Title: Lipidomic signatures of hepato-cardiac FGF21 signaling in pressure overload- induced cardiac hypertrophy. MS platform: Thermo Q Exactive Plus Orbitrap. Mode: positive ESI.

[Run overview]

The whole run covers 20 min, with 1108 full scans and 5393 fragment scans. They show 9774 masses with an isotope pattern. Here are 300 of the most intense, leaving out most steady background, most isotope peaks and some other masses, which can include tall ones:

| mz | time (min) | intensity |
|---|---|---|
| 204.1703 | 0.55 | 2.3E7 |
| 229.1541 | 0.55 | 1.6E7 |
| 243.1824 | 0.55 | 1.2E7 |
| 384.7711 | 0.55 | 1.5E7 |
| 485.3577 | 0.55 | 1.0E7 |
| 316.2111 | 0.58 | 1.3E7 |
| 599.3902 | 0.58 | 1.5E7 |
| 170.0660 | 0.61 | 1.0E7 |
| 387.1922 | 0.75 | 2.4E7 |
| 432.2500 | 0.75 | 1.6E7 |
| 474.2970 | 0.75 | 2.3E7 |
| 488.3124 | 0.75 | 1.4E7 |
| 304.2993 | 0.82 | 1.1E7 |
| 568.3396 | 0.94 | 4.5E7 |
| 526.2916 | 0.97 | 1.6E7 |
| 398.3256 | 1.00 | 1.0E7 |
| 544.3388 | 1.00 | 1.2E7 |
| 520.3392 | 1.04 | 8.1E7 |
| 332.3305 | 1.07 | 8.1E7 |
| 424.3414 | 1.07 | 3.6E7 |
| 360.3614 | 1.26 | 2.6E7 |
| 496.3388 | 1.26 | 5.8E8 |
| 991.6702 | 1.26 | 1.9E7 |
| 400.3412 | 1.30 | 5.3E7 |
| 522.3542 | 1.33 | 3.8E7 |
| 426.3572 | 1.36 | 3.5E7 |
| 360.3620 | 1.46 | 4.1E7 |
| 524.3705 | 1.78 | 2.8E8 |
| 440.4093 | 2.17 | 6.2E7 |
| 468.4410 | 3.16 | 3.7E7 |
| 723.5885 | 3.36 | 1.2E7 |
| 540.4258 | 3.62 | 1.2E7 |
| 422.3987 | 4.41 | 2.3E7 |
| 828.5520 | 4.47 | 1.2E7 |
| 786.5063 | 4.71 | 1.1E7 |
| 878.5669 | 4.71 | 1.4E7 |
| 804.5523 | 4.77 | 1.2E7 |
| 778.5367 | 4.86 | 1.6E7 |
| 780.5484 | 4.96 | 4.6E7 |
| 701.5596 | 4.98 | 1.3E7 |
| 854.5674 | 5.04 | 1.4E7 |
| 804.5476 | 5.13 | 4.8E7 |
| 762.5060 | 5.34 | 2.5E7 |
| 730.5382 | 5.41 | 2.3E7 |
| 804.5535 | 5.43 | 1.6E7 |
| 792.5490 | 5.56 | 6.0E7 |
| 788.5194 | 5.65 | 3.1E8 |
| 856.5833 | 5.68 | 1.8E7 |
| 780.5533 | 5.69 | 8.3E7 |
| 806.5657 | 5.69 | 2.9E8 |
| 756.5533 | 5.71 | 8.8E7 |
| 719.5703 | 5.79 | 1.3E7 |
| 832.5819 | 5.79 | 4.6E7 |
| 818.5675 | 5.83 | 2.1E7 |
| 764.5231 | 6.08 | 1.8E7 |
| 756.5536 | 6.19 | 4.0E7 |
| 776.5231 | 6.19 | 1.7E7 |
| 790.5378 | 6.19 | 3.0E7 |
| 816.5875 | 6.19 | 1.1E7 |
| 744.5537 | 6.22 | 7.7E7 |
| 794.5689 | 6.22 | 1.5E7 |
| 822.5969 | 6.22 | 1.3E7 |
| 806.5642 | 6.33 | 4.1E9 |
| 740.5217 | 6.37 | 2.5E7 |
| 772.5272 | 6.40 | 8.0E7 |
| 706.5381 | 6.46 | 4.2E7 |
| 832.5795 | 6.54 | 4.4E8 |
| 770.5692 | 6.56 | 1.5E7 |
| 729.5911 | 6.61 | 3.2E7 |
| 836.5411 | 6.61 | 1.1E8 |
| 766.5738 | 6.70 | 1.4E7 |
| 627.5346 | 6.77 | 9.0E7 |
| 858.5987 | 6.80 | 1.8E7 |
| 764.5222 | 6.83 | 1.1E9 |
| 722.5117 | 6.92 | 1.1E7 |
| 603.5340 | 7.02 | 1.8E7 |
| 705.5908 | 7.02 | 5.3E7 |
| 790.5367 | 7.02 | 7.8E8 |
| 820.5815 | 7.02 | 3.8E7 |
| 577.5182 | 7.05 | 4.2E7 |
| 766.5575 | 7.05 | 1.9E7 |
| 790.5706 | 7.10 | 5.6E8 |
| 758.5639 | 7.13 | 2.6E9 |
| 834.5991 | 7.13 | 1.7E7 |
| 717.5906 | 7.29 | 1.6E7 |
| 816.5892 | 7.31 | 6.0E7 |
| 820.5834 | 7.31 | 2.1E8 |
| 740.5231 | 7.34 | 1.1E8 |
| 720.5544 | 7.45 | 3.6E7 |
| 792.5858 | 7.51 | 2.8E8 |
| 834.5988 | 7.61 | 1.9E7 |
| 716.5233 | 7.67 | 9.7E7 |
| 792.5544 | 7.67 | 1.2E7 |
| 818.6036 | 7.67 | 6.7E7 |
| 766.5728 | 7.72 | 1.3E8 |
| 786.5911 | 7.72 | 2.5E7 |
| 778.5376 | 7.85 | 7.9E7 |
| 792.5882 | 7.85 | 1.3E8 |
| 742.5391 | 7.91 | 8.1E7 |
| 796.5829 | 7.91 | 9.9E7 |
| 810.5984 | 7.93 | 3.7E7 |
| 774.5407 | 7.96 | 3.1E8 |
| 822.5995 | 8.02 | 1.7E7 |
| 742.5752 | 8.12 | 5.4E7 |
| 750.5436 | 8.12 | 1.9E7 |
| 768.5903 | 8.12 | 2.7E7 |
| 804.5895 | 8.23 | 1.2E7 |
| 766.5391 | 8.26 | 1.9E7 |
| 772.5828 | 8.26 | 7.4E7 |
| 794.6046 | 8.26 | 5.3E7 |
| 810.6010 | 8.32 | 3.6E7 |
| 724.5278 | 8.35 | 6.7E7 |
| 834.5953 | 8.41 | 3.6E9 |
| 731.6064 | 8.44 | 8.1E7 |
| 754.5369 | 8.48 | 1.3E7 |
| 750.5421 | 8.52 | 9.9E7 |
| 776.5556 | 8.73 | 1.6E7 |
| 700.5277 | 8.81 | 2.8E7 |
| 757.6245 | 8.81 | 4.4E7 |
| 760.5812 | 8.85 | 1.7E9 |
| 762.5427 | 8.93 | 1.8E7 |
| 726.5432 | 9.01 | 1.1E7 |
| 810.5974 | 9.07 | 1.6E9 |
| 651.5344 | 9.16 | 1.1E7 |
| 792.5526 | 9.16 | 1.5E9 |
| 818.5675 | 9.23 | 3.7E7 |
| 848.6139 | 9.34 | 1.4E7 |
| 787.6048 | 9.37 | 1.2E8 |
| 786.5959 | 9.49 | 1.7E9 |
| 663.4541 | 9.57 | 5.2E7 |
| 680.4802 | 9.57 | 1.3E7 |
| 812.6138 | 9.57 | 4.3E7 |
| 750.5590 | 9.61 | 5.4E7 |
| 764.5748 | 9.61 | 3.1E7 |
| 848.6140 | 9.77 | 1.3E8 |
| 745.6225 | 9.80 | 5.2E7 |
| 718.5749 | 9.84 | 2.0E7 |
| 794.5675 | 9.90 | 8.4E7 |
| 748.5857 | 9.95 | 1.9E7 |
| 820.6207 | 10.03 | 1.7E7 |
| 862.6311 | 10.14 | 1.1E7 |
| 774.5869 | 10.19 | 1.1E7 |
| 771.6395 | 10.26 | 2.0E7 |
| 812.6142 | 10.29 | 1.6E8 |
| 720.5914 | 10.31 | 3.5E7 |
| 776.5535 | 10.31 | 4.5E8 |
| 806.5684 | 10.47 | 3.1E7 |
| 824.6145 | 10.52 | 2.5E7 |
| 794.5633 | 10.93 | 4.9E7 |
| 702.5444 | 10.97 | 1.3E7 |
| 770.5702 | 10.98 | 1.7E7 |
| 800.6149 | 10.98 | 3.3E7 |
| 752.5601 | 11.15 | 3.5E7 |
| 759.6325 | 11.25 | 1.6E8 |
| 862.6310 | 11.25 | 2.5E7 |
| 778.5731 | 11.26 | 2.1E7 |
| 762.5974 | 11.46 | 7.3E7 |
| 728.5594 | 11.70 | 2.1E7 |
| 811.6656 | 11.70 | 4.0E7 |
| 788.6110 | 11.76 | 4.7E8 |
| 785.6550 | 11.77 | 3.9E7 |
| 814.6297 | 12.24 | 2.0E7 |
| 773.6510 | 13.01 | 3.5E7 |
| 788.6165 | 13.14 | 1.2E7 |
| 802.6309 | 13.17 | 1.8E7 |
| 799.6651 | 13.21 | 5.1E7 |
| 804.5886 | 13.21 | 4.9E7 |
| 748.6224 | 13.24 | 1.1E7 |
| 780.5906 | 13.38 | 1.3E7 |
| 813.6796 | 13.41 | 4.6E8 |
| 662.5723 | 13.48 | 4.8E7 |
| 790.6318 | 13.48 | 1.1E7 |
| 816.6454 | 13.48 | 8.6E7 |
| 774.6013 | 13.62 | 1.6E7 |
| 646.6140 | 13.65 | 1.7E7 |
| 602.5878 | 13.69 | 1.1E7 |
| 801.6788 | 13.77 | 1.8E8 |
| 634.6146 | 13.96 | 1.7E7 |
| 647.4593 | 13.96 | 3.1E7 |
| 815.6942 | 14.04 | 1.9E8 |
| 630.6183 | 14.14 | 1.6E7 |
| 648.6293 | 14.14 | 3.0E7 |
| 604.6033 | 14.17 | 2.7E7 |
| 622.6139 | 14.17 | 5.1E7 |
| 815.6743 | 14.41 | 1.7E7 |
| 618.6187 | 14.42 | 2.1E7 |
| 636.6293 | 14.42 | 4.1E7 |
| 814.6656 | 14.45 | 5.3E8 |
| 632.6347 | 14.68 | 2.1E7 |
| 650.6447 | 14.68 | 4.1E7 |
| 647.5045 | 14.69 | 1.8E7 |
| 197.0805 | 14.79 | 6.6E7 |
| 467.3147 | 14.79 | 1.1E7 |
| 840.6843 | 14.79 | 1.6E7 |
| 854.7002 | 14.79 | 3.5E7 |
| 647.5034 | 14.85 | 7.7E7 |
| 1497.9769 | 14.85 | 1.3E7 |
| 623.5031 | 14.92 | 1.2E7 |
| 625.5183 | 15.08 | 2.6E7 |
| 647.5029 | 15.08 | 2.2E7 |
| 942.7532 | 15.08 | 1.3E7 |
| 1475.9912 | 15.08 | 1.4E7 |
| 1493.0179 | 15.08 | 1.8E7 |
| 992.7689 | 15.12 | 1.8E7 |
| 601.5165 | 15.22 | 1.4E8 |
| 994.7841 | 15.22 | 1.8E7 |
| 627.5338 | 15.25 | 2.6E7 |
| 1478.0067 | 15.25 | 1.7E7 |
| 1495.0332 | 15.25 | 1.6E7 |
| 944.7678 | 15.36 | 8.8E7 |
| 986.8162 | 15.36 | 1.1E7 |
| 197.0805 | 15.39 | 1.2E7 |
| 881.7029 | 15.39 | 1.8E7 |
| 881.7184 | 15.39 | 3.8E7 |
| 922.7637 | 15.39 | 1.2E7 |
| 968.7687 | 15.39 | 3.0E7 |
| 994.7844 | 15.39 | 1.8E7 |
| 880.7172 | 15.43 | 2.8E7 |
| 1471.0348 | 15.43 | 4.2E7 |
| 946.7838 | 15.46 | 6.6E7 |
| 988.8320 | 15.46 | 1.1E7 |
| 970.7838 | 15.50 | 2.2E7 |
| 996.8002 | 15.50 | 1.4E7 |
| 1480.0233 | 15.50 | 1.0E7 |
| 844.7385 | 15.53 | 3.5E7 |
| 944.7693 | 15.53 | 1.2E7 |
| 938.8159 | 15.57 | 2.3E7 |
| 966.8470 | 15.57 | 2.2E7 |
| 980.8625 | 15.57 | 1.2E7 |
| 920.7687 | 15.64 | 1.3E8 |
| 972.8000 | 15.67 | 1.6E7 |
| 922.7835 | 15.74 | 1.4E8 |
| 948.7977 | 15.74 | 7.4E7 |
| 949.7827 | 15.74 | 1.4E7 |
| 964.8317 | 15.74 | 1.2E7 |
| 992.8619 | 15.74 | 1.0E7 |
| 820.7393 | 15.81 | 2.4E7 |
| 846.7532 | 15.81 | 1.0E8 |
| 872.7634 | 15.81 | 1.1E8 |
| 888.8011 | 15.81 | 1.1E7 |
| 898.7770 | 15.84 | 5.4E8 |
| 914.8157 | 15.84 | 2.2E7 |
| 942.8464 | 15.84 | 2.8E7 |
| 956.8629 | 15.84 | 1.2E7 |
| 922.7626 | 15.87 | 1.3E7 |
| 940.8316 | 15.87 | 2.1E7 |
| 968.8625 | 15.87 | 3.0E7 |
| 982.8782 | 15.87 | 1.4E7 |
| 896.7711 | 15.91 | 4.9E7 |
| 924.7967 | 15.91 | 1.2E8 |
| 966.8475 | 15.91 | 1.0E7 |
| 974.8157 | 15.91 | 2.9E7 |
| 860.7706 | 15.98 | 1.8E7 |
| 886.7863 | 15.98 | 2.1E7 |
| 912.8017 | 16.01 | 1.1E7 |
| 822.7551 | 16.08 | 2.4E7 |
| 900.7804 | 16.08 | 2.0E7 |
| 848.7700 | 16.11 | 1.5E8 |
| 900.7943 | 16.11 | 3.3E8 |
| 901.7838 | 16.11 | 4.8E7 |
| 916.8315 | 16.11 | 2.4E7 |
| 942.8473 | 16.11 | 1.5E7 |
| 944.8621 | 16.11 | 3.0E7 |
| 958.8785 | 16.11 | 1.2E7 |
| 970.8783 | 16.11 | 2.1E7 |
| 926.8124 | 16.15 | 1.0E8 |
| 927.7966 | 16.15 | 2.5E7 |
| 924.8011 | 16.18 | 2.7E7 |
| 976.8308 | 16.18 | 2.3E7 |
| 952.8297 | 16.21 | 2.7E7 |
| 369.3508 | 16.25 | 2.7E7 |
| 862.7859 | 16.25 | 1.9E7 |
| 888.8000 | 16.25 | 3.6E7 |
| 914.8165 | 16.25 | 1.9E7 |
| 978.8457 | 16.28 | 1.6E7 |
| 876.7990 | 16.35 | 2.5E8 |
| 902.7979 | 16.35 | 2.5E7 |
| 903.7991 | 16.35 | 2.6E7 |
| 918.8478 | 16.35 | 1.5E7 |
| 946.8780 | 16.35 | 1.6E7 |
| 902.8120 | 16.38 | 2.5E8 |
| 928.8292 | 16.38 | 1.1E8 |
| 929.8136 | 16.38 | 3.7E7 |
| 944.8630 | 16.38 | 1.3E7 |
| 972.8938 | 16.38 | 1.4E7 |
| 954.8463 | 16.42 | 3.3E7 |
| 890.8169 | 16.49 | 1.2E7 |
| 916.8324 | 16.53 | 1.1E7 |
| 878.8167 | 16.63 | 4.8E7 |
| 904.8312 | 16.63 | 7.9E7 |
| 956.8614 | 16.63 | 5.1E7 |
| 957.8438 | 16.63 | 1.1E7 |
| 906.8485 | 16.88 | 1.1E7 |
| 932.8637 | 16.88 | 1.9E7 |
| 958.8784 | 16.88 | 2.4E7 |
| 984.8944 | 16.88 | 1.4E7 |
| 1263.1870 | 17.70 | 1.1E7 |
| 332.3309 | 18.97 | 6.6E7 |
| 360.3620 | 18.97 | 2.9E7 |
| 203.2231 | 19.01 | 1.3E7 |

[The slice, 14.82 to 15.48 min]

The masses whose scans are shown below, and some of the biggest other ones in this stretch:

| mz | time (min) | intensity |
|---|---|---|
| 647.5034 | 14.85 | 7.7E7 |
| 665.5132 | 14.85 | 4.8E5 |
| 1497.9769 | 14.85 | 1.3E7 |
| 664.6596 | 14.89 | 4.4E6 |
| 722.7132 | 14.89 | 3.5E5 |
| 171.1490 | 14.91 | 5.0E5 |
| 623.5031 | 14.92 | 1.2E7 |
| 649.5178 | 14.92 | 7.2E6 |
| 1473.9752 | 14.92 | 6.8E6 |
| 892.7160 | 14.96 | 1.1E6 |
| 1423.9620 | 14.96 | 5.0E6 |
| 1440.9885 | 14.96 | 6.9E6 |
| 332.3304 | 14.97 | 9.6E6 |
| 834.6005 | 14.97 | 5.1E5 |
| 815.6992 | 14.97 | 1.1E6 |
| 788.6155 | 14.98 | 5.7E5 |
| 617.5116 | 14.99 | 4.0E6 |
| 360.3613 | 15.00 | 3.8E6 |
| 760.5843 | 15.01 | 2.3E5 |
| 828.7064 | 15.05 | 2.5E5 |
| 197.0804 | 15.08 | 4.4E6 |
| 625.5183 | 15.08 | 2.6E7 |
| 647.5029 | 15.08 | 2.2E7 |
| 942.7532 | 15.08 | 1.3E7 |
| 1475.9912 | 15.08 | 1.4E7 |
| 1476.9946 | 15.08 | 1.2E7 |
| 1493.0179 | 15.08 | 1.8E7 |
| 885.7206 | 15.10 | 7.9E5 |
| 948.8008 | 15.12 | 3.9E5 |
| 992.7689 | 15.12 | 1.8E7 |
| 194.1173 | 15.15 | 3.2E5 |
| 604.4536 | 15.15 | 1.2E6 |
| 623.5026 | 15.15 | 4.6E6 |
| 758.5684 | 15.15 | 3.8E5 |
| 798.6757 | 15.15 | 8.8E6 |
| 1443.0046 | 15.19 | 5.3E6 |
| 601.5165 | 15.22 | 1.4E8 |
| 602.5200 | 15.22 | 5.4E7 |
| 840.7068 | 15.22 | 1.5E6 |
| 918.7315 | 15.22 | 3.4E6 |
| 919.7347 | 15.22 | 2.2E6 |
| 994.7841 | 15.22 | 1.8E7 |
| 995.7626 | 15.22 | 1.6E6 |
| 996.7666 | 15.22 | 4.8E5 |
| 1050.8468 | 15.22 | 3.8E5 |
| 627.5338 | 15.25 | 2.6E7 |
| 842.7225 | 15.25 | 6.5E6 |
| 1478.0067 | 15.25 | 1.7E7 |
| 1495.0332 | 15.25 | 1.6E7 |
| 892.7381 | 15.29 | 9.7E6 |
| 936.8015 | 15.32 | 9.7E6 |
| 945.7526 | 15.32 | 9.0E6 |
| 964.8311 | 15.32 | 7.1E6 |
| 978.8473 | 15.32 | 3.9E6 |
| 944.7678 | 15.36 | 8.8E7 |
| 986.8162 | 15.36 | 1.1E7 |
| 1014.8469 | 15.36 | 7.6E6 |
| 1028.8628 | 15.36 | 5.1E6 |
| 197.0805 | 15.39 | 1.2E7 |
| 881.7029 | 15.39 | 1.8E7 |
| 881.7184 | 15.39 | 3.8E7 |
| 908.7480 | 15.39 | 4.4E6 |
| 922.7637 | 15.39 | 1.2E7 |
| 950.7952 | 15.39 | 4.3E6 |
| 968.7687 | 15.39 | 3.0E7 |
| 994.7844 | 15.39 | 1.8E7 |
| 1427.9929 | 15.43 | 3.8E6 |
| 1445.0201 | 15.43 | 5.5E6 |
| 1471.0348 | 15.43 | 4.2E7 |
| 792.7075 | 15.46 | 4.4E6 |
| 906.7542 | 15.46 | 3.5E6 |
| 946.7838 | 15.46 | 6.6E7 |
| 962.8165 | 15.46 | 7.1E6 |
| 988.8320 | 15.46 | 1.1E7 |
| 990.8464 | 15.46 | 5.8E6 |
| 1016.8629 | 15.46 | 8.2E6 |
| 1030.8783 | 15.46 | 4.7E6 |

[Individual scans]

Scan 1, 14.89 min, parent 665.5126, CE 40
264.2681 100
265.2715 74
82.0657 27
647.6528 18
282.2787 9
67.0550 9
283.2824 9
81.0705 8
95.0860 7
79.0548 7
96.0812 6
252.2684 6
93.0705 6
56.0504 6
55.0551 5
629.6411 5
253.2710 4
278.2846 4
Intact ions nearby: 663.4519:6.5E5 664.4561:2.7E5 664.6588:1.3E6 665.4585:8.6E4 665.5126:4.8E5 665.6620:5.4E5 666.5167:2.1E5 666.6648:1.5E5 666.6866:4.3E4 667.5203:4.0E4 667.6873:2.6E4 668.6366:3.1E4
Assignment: Ion formula probably C43H69O5+. This ion alone may not settle the call. Much of the strong signal is not assigned to this ion. The spectrum may be mixed.

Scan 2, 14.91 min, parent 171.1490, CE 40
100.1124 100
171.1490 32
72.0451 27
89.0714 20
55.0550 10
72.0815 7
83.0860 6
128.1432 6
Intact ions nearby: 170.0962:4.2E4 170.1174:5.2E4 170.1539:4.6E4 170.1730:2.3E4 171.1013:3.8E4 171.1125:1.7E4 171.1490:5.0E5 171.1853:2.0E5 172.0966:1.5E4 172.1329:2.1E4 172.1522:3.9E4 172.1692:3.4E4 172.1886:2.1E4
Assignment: Likely formula C9H18N2O ([M+H]+, ion C9H19N2O+). (p = 0.89).
Fragment ions:
- 55.0550 = C4H7+ loss of C5H12N2O
- 72.0451 = C3H6NO+ loss of C6H13N
- 72.0815 = C4H10N+ loss of C5H9NO
- 83.0860 = C6H11+ loss of C3H8N2O
- 89.0714 = C3H9N2O+ loss of C6H10
- 100.1124 = C6H14N+ loss of C3H5NO
- 128.1432 = C8H18N+ loss of HNCO
- 171.1490 = C9H19N2O+ (precursor)

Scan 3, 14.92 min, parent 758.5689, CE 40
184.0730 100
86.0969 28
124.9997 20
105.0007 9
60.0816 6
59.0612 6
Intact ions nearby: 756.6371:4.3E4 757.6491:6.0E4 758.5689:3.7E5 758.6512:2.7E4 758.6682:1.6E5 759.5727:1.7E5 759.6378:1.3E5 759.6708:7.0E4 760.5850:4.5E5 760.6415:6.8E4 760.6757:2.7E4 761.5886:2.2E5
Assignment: Lipid: PC 34:2 (C42H80NO8P, [M+H]+).
Fragment ions:
- 60.0816 = C3H10N+
- 86.0969 = C5H12N+
- 124.9997 = C2H6O4P+

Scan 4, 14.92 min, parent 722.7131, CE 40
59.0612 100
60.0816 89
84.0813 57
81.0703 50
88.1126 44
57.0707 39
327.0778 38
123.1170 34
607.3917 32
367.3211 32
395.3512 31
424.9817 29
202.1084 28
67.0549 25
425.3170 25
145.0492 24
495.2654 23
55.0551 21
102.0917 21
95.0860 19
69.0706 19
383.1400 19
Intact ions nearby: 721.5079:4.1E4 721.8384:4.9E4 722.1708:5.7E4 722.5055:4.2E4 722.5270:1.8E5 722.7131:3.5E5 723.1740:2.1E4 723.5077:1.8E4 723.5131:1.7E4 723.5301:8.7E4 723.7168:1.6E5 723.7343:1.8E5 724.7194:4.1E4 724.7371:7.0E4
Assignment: Fragments with one fitting formula: 123.1170 C9H15+, 95.0860 C7H11+, 88.1126 C5H14N+, 84.0813 C5H10N+, 81.0703 C6H9+, 69.0706 C5H9+, 67.0549 C5H7+, 60.0816 C3H10N+, 59.0612 C2H7N2+, 57.0707 C4H9+, 55.0551 C4H7+.

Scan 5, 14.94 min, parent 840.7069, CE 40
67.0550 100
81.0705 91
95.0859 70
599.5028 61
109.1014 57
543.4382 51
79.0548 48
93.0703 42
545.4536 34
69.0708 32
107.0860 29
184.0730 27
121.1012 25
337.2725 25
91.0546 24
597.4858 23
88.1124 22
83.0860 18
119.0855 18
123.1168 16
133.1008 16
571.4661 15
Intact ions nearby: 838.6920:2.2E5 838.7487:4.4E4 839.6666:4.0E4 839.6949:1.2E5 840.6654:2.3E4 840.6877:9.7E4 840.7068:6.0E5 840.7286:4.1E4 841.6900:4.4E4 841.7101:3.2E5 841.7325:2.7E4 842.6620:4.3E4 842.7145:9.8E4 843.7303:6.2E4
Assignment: Composition C53H94NO6+; not identified further. (p = 0.99). Class: Glycerolipids.
Fragment ions:
- 67.0550 = C5H7+
- 69.0708 = C5H9+
- 79.0548 = C6H7+
- 81.0705 = C6H9+
- 83.0860 = C6H11+
- 91.0546 = C7H7+
- 93.0703 = C7H9+
- 95.0859 = C7H11+
- 107.0860 = C8H11+
- 109.1014 = C8H13+
- 119.0855 = C9H11+
- 121.1012 = C9H13+
- 123.1168 = C9H15+
- 133.1008 = C10H13+
- 597.4858 = C39H65O4+
- 599.5028 = C39H67O4+

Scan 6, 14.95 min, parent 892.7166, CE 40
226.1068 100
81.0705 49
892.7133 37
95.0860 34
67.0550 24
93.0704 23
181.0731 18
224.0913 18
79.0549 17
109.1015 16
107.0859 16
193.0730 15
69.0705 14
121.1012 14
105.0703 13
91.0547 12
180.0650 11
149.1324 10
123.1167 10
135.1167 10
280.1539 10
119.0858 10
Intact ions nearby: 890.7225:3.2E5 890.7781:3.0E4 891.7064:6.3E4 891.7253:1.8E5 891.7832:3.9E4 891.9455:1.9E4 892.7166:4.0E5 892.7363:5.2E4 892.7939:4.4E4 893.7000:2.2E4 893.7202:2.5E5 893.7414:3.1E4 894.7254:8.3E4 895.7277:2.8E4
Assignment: Fragments with one fitting formula: 149.1324 C11H17+, 135.1167 C10H15+, 123.1167 C9H15+, 121.1012 C9H13+, 119.0858 C9H11+, 109.1015 C8H13+, 107.0859 C8H11+, 105.0703 C8H9+, 95.0860 C7H11+, 93.0704 C7H9+, 91.0547 C7H7+, 81.0705 C6H9+, 79.0549 C6H7+, 69.0705 C5H9+, 67.0550 C5H7+.

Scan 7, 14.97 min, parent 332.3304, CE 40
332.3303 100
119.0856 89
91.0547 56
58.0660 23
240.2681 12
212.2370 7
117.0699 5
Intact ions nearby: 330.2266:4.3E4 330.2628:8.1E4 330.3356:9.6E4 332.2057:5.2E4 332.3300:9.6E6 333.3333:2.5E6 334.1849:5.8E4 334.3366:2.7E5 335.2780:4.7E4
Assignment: Ion formula probably C23H42N+. (p = 0.79).
Fragment ions:
- 58.0660 = C3H8N+
- 91.0547 = C7H7+
- 117.0699 = C9H9+
- 119.0856 = C9H11+
- 212.2370 = C14H30N+ loss of C9H12
- 240.2681 = C16H34N+ loss of C7H8
- 332.3303 = C23H42N+ (precursor)
Candidates for C23H42N [M]+, with the chance of each:
- 27% dodecyl-[(4-ethylphenyl)methyl]-dimethylazanium, CCCCCCCCCCCC[N+](C)(C)Cc1ccc(CC)cc1
- 8% Benzyl-dimethyl-tetradecylammonium, CCCCCCCCCCCCCC[N+](C)(C)Cc1ccccc1
- 6% dodecyl-dimethyl-(1-phenylpropan-2-yl)azanium, CCCCCCCCCCCC[N+](C)(C)C(C)Cc1ccccc1
- 59% other

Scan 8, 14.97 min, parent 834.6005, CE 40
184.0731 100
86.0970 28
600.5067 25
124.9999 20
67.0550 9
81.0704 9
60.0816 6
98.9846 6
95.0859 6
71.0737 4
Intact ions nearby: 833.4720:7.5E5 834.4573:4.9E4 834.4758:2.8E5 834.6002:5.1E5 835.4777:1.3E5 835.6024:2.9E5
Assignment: Fragments are those of a phosphatidylcholine. Mass fits PC 40:6, C48H84NO8P, as [M+H]+. Sum composition; the individual chains are not resolved.
Fragment ions:
- 60.0816 = C3H10N+
- 67.0550 = C5H7+
- 81.0704 = C6H9+
- 86.0970 = C5H12N+
- 95.0859 = C7H11+
- 98.9846 = H4O4P+
- 124.9999 = C2H6O4P+

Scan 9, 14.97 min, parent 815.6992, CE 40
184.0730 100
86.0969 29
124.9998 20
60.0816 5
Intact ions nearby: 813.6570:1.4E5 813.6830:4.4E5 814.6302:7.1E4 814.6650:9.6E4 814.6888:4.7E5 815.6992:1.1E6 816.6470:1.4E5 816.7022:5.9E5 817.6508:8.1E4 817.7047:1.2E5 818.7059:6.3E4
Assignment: Level 3: SM 42:1;O2 | C47H95N2O6P | [M+H]+.
Fragment ions:
- 60.0816 = C3H10N+
- 86.0969 = C5H12N+
- 124.9998 = C2H6O4P+

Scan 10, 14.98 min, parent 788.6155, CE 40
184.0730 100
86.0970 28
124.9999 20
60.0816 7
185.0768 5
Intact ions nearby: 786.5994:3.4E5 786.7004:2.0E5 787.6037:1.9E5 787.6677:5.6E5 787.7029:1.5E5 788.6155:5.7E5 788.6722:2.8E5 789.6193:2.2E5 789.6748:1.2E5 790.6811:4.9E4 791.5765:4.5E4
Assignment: phosphatidylcholine; PC 36:1; C44H86NO8P; [M+H]+.
Fragment ions:
- 60.0816 = C3H10N+
- 86.0970 = C5H12N+
- 124.9999 = C2H6O4P+

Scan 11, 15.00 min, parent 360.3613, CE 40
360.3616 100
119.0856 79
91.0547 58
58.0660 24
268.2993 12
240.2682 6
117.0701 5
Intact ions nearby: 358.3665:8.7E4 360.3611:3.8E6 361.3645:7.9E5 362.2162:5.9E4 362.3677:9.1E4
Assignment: Likely formula C25H46N ([M]+, ion C25H46N+). (p = 0.97). Class: Benzene and substituted derivatives.
Fragment ions:
- 58.0660 = C3H8N+
- 91.0547 = C7H7+
- 117.0701 = C9H9+
- 119.0856 = C9H11+
- 240.2682 = C16H34N+ loss of C9H12
- 268.2993 = C18H38N+ loss of C7H8
- 360.3616 = C25H46N+ (precursor)
Candidates for C25H46N [M]+, with the chance of each:
- 49% (4-ethylphenyl)methyl-dimethyl-tetradecylazanium, CCCCCCCCCCCCCC[N+](C)(C)Cc1ccc(CC)cc1
- 13% Cetalkonium, CCCCCCCCCCCCCCCC[N+](C)(C)Cc1ccccc1
- 38% other

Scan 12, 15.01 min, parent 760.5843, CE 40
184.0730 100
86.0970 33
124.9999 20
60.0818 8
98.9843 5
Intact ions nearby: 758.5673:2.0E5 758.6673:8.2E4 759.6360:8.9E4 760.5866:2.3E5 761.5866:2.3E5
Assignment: Fragments are those of a phosphatidylcholine. Mass fits PC 34:1, C42H82NO8P, as [M+H]+.
Fragment ions:
- 60.0818 = C3H10N+
- 86.0970 = C5H12N+
- 98.9843 = H4O4P+
- 124.9999 = C2H6O4P+

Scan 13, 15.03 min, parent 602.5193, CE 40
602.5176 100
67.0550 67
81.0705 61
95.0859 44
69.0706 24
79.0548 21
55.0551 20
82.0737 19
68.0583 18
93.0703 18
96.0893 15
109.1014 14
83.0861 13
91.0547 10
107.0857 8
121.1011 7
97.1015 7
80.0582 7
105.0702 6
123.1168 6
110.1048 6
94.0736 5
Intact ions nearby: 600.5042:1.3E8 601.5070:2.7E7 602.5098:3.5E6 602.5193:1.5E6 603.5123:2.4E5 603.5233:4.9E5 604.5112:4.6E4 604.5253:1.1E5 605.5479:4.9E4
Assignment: Fragments with one fitting formula: 123.1168 C9H15+, 121.1011 C9H13+, 109.1014 C8H13+, 107.0857 C8H11+, 105.0702 C8H9+, 97.1015 C7H13+, 95.0859 C7H11+, 93.0703 C7H9+, 91.0547 C7H7+, 83.0861 C6H11+, 81.0705 C6H9+, 79.0548 C6H7+, 69.0706 C5H9+, 67.0550 C5H7+, 55.0551 C4H7+. The spectrum may be mixed.

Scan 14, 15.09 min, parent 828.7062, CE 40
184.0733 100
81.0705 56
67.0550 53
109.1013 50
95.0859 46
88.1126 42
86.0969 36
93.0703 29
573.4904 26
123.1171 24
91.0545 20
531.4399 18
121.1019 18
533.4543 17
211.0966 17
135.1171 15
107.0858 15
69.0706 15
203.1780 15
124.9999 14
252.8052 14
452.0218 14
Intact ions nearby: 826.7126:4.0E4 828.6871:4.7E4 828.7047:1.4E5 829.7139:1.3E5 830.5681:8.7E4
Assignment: Fragments with one fitting formula: 135.1171 C10H15+, 123.1171 C9H15+, 121.1019 C9H13+, 109.1013 C8H13+, 107.0858 C8H11+, 95.0859 C7H11+, 93.0703 C7H9+, 91.0545 C7H7+, 88.1126 C5H14N+, 86.0969 C5H12N+, 81.0705 C6H9+, 69.0706 C5H9+, 67.0550 C5H7+.

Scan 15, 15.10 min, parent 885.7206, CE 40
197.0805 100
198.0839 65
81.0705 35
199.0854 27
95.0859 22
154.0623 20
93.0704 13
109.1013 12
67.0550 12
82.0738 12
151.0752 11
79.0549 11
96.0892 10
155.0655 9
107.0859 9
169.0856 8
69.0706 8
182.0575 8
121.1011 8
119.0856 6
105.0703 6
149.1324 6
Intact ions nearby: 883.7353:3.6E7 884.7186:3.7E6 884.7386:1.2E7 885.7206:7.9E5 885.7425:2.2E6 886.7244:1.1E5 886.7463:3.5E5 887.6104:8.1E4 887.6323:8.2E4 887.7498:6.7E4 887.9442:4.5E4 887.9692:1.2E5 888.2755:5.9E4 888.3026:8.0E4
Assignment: Fragments with one fitting formula: 149.1324 C11H17+, 121.1011 C9H13+, 119.0856 C9H11+, 109.1013 C8H13+, 107.0859 C8H11+, 105.0703 C8H9+, 95.0859 C7H11+, 93.0704 C7H9+, 81.0705 C6H9+, 79.0549 C6H7+, 69.0706 C5H9+, 67.0550 C5H7+. The spectrum may be mixed.

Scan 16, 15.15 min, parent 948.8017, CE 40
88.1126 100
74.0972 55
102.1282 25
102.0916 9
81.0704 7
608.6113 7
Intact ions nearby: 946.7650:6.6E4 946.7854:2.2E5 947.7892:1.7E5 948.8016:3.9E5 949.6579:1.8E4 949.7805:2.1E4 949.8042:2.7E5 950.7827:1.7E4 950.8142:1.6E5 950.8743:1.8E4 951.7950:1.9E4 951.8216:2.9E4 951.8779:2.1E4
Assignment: Ion formula probably C61H106NO6+. (p = 0.85).
Fragment ions:
- 81.0704 = C6H9+

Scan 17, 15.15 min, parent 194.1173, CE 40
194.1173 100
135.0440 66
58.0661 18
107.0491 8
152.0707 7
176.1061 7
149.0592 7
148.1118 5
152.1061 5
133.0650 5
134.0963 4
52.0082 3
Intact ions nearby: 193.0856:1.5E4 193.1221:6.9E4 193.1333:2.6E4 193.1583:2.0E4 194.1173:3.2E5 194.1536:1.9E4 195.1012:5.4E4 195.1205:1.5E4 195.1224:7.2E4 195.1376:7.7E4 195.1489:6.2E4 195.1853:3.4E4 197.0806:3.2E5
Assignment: [M]+ of C11H16NO2; best candidate, uncertain: (4-carboxyphenyl)methyl-trimethylazanium, C[N+](C)(C)Cc1ccc(C(=O)O)cc1. (p = 0.55).
Fragment ions:
- 58.0661 = C3H8N+ loss of C8H8O2
- 107.0491 = C7H7O+ loss of C4H9NO
- 133.0650 = C9H9O+ loss of C2H7NO
- 134.0963 = C9H12N+ loss of C2H4O2
- 135.0440 = C8H7O2+ loss of C3H9N
- 148.1118 = C10H14N+ loss of CH2O2
- 149.0592 = C9H9O2+ loss of C2H7N
- 152.0707 = C8H10NO2+ loss of C3H6
- 194.1173 = C11H16NO2+ (precursor)
Candidates for C11H16NO2 [M]+, with the chance of each:
- 55% (4-carboxyphenyl)methyl-trimethylazanium, C[N+](C)(C)Cc1ccc(C(=O)O)cc1
- 6% (3-carboxyphenyl)methyl-trimethylazanium, C[N+](C)(C)Cc1cccc(C(=O)O)c1
- 39% other

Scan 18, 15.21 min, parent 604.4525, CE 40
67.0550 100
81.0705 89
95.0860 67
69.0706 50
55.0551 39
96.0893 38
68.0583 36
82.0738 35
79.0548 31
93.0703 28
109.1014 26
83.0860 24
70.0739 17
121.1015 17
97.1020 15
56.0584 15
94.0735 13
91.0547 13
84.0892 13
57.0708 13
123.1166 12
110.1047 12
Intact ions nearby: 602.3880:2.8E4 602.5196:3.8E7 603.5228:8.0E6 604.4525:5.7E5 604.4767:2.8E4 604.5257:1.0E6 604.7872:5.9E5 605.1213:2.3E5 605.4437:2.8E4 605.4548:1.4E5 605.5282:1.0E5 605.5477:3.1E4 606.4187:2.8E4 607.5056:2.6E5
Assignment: Fragments with one fitting formula: 123.1166 C9H15+, 121.1015 C9H13+, 109.1014 C8H13+, 97.1020 C7H13+, 95.0860 C7H11+, 93.0703 C7H9+, 91.0547 C7H7+, 83.0860 C6H11+, 81.0705 C6H9+, 79.0548 C6H7+, 69.0706 C5H9+, 67.0550 C5H7+, 57.0708 C4H9+, 55.0551 C4H7+. Ranked ion formulas (unconfirmed): C36H62NO6+, score 0.16. The spectrum may be mixed.

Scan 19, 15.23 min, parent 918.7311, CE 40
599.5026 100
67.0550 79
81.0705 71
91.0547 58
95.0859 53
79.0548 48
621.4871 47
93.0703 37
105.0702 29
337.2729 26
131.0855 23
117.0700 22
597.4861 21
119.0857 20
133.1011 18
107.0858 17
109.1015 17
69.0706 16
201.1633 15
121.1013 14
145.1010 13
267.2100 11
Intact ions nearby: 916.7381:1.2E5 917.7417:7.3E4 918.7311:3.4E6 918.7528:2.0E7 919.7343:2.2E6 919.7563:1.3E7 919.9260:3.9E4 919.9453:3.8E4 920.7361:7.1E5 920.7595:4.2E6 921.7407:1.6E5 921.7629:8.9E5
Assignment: Fragments with one fitting formula: 145.1010 C11H13+, 133.1011 C10H13+, 131.0855 C10H11+, 121.1013 C9H13+, 119.0857 C9H11+, 117.0700 C9H9+, 109.1015 C8H13+, 107.0858 C8H11+, 105.0702 C8H9+, 95.0859 C7H11+, 93.0703 C7H9+, 91.0547 C7H7+, 81.0705 C6H9+, 79.0548 C6H7+, 69.0706 C5H9+, 67.0550 C5H7+. The spectrum may be mixed.

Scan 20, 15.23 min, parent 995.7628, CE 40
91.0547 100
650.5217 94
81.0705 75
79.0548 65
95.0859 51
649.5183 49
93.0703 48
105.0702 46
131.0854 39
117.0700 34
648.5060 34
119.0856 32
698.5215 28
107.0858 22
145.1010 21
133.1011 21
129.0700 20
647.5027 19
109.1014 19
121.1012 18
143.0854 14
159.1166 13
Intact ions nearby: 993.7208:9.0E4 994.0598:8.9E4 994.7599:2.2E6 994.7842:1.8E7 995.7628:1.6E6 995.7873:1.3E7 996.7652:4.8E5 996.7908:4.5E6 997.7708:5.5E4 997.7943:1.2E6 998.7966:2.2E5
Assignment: Fragments with one fitting formula: 159.1166 C12H15+, 145.1010 C11H13+, 143.0854 C11H11+, 133.1011 C10H13+, 131.0854 C10H11+, 129.0700 C10H9+, 121.1012 C9H13+, 119.0856 C9H11+, 117.0700 C9H9+, 109.1014 C8H13+, 107.0858 C8H11+, 105.0702 C8H9+, 95.0859 C7H11+, 93.0703 C7H9+, 91.0547 C7H7+, 81.0705 C6H9+, 79.0548 C6H7+. The spectrum may be mixed.

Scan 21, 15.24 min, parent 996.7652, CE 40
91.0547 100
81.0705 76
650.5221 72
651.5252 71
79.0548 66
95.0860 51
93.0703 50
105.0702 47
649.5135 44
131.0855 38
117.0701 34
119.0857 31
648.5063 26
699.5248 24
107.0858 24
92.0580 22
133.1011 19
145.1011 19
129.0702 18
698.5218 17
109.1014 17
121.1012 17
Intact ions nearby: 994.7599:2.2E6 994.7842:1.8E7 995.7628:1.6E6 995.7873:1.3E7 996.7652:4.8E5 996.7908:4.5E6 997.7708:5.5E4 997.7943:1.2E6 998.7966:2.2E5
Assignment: Fragments with one fitting formula: 145.1011 C11H13+, 133.1011 C10H13+, 131.0855 C10H11+, 129.0702 C10H9+, 121.1012 C9H13+, 119.0857 C9H11+, 117.0701 C9H9+, 109.1014 C8H13+, 107.0858 C8H11+, 105.0702 C8H9+, 95.0860 C7H11+, 93.0703 C7H9+, 91.0547 C7H7+, 81.0705 C6H9+, 79.0548 C6H7+. The spectrum may be mixed.

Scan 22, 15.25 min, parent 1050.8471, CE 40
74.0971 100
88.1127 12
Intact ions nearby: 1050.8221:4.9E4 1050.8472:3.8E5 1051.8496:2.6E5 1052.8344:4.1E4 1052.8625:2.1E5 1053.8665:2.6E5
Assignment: Fragments with one fitting formula: 88.1127 C5H14N+, 74.0971 C4H12N+.

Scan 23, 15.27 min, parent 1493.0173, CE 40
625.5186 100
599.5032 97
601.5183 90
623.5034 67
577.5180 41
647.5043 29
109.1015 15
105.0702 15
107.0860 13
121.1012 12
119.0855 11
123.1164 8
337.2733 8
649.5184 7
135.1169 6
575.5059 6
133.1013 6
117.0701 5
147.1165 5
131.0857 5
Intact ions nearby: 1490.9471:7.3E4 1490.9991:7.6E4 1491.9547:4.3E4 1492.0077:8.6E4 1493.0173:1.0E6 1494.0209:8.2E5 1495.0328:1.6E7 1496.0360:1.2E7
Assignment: Ion formula probably C83H148NO17P2+. Much of the strong signal is not assigned to this ion.

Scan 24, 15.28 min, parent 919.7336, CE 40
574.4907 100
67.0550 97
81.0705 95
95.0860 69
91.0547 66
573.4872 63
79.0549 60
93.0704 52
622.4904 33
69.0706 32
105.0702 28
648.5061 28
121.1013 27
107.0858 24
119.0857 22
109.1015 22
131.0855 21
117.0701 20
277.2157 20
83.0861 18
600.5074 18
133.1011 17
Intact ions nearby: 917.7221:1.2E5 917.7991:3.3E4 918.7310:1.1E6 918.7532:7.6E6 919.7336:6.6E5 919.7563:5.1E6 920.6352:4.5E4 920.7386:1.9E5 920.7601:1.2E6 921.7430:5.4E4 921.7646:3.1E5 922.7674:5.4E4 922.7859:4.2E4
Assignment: Fragments with one fitting formula: 133.1011 C10H13+, 131.0855 C10H11+, 121.1013 C9H13+, 119.0857 C9H11+, 117.0701 C9H9+, 109.1015 C8H13+, 107.0858 C8H11+, 105.0702 C8H9+, 95.0860 C7H11+, 93.0704 C7H9+, 91.0547 C7H7+, 83.0861 C6H11+, 81.0705 C6H9+, 79.0549 C6H7+, 69.0706 C5H9+, 67.0550 C5H7+. The spectrum may be mixed.

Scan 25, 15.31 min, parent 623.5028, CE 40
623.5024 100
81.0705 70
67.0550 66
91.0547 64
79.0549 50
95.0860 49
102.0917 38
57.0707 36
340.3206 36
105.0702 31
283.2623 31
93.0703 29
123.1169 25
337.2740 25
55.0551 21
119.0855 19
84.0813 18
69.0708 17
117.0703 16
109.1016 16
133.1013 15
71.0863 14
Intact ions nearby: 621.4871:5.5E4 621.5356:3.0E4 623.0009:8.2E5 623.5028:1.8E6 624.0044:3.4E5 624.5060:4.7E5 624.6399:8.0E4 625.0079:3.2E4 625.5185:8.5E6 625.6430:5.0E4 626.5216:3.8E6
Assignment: Fragments with one fitting formula: 133.1013 C10H13+, 123.1169 C9H15+, 119.0855 C9H11+, 117.0703 C9H9+, 109.1016 C8H13+, 105.0702 C8H9+, 95.0860 C7H11+, 93.0703 C7H9+, 91.0547 C7H7+, 84.0813 C5H10N+, 81.0705 C6H9+, 79.0549 C6H7+, 71.0863 C5H11+, 69.0708 C5H9+, 67.0550 C5H7+, 57.0707 C4H9+, 55.0551 C4H7+.

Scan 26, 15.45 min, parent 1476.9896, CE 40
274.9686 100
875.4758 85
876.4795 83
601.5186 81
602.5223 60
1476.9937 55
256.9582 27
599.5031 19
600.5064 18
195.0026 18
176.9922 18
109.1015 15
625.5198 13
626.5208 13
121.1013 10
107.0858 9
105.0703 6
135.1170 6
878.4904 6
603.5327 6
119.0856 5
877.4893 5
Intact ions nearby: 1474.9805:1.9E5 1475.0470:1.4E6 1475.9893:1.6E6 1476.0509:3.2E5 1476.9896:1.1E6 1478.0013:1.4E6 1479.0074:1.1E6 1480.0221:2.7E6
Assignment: Ion formula probably C81H146NaO17P2+. What was isolated is the M+1 isotope of that ion.

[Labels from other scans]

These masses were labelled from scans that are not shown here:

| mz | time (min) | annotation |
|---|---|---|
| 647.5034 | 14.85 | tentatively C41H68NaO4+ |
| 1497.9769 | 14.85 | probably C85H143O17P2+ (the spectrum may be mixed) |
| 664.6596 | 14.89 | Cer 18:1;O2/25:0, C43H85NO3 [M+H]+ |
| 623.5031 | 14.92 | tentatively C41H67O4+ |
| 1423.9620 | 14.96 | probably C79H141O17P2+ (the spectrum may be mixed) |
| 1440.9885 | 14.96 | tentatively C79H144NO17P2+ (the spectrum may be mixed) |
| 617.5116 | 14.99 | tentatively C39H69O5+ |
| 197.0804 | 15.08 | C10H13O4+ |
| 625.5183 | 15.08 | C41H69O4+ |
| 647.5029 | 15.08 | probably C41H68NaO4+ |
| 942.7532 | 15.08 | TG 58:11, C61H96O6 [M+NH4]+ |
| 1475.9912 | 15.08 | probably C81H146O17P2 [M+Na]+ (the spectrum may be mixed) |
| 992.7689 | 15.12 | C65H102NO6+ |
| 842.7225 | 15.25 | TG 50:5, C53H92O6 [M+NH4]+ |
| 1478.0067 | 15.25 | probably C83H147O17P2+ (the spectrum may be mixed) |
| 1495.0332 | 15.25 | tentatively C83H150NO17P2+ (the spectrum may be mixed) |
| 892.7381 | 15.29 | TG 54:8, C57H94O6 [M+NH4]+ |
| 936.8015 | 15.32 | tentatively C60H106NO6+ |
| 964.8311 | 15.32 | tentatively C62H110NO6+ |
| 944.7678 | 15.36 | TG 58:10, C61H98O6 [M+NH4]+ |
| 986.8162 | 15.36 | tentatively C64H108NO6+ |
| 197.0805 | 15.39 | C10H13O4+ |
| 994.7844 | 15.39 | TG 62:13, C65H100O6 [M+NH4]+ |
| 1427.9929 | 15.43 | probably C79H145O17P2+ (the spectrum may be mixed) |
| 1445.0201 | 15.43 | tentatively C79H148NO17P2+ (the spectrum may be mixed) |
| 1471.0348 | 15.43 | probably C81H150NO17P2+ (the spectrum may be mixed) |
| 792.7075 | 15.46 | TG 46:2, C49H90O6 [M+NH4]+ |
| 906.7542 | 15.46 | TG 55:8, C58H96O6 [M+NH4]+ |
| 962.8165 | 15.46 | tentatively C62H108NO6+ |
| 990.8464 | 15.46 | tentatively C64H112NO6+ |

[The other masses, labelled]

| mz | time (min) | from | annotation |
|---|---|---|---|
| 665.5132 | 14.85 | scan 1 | tentatively C43H69O5+ (the spectrum may be mixed) |
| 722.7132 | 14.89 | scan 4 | no label |
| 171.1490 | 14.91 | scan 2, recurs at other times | probably C9H18N2O [M+H]+ (perhaps background, or a peak's tail) |
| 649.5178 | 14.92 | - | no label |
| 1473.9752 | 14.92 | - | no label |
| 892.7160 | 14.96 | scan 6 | no label |
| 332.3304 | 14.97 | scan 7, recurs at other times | tentatively C23H42N+ (perhaps background, or a peak's tail) |
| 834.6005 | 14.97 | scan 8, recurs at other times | PC 40:6, C48H84NO8P [M+H]+ (perhaps background, or a peak's tail) |
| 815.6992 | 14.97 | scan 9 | SM 42:1;O2, C47H95N2O6P [M+H]+ |
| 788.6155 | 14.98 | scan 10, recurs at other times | PC 36:1, C44H86NO8P [M+H]+ (perhaps background, or a peak's tail) |
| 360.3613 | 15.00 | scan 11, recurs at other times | probably C25H46N [M]+ (perhaps background, or a peak's tail) |
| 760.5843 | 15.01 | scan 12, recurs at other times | PC 34:1, C42H82NO8P [M+H]+ (perhaps background, or a peak's tail) |
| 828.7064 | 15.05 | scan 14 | no label |
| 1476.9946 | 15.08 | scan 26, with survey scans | probably an isotope peak of 1475.9912 |
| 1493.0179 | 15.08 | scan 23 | tentatively C83H148NO17P2+ (the spectrum may be mixed) |
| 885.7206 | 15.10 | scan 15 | no label |
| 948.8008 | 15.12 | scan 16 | tentatively C61H106NO6+ |
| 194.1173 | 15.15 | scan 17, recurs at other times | tentatively (4-carboxyphenyl)methyl-trimethylazanium, C11H16NO2 [M]+, usually a lab contaminant (perhaps background, or a peak's tail) |
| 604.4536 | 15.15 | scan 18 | no label |
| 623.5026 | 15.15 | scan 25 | no label |
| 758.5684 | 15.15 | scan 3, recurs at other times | PC 34:2, C42H80NO8P [M+H]+ (perhaps background, or a peak's tail) |
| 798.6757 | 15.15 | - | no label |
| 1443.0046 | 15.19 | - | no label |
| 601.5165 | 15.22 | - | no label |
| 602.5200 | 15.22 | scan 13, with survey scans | probably an isotope peak of 601.5165 |
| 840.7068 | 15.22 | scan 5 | C53H94NO6+ |
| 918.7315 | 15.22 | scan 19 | no label |
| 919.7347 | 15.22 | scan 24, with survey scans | probably an isotope peak of 918.7315 |
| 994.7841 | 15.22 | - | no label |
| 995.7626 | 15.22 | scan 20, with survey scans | probably an isotope peak of 994.7598 |
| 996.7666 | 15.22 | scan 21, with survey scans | probably an isotope peak of 994.7598 |
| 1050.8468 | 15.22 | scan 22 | no label |
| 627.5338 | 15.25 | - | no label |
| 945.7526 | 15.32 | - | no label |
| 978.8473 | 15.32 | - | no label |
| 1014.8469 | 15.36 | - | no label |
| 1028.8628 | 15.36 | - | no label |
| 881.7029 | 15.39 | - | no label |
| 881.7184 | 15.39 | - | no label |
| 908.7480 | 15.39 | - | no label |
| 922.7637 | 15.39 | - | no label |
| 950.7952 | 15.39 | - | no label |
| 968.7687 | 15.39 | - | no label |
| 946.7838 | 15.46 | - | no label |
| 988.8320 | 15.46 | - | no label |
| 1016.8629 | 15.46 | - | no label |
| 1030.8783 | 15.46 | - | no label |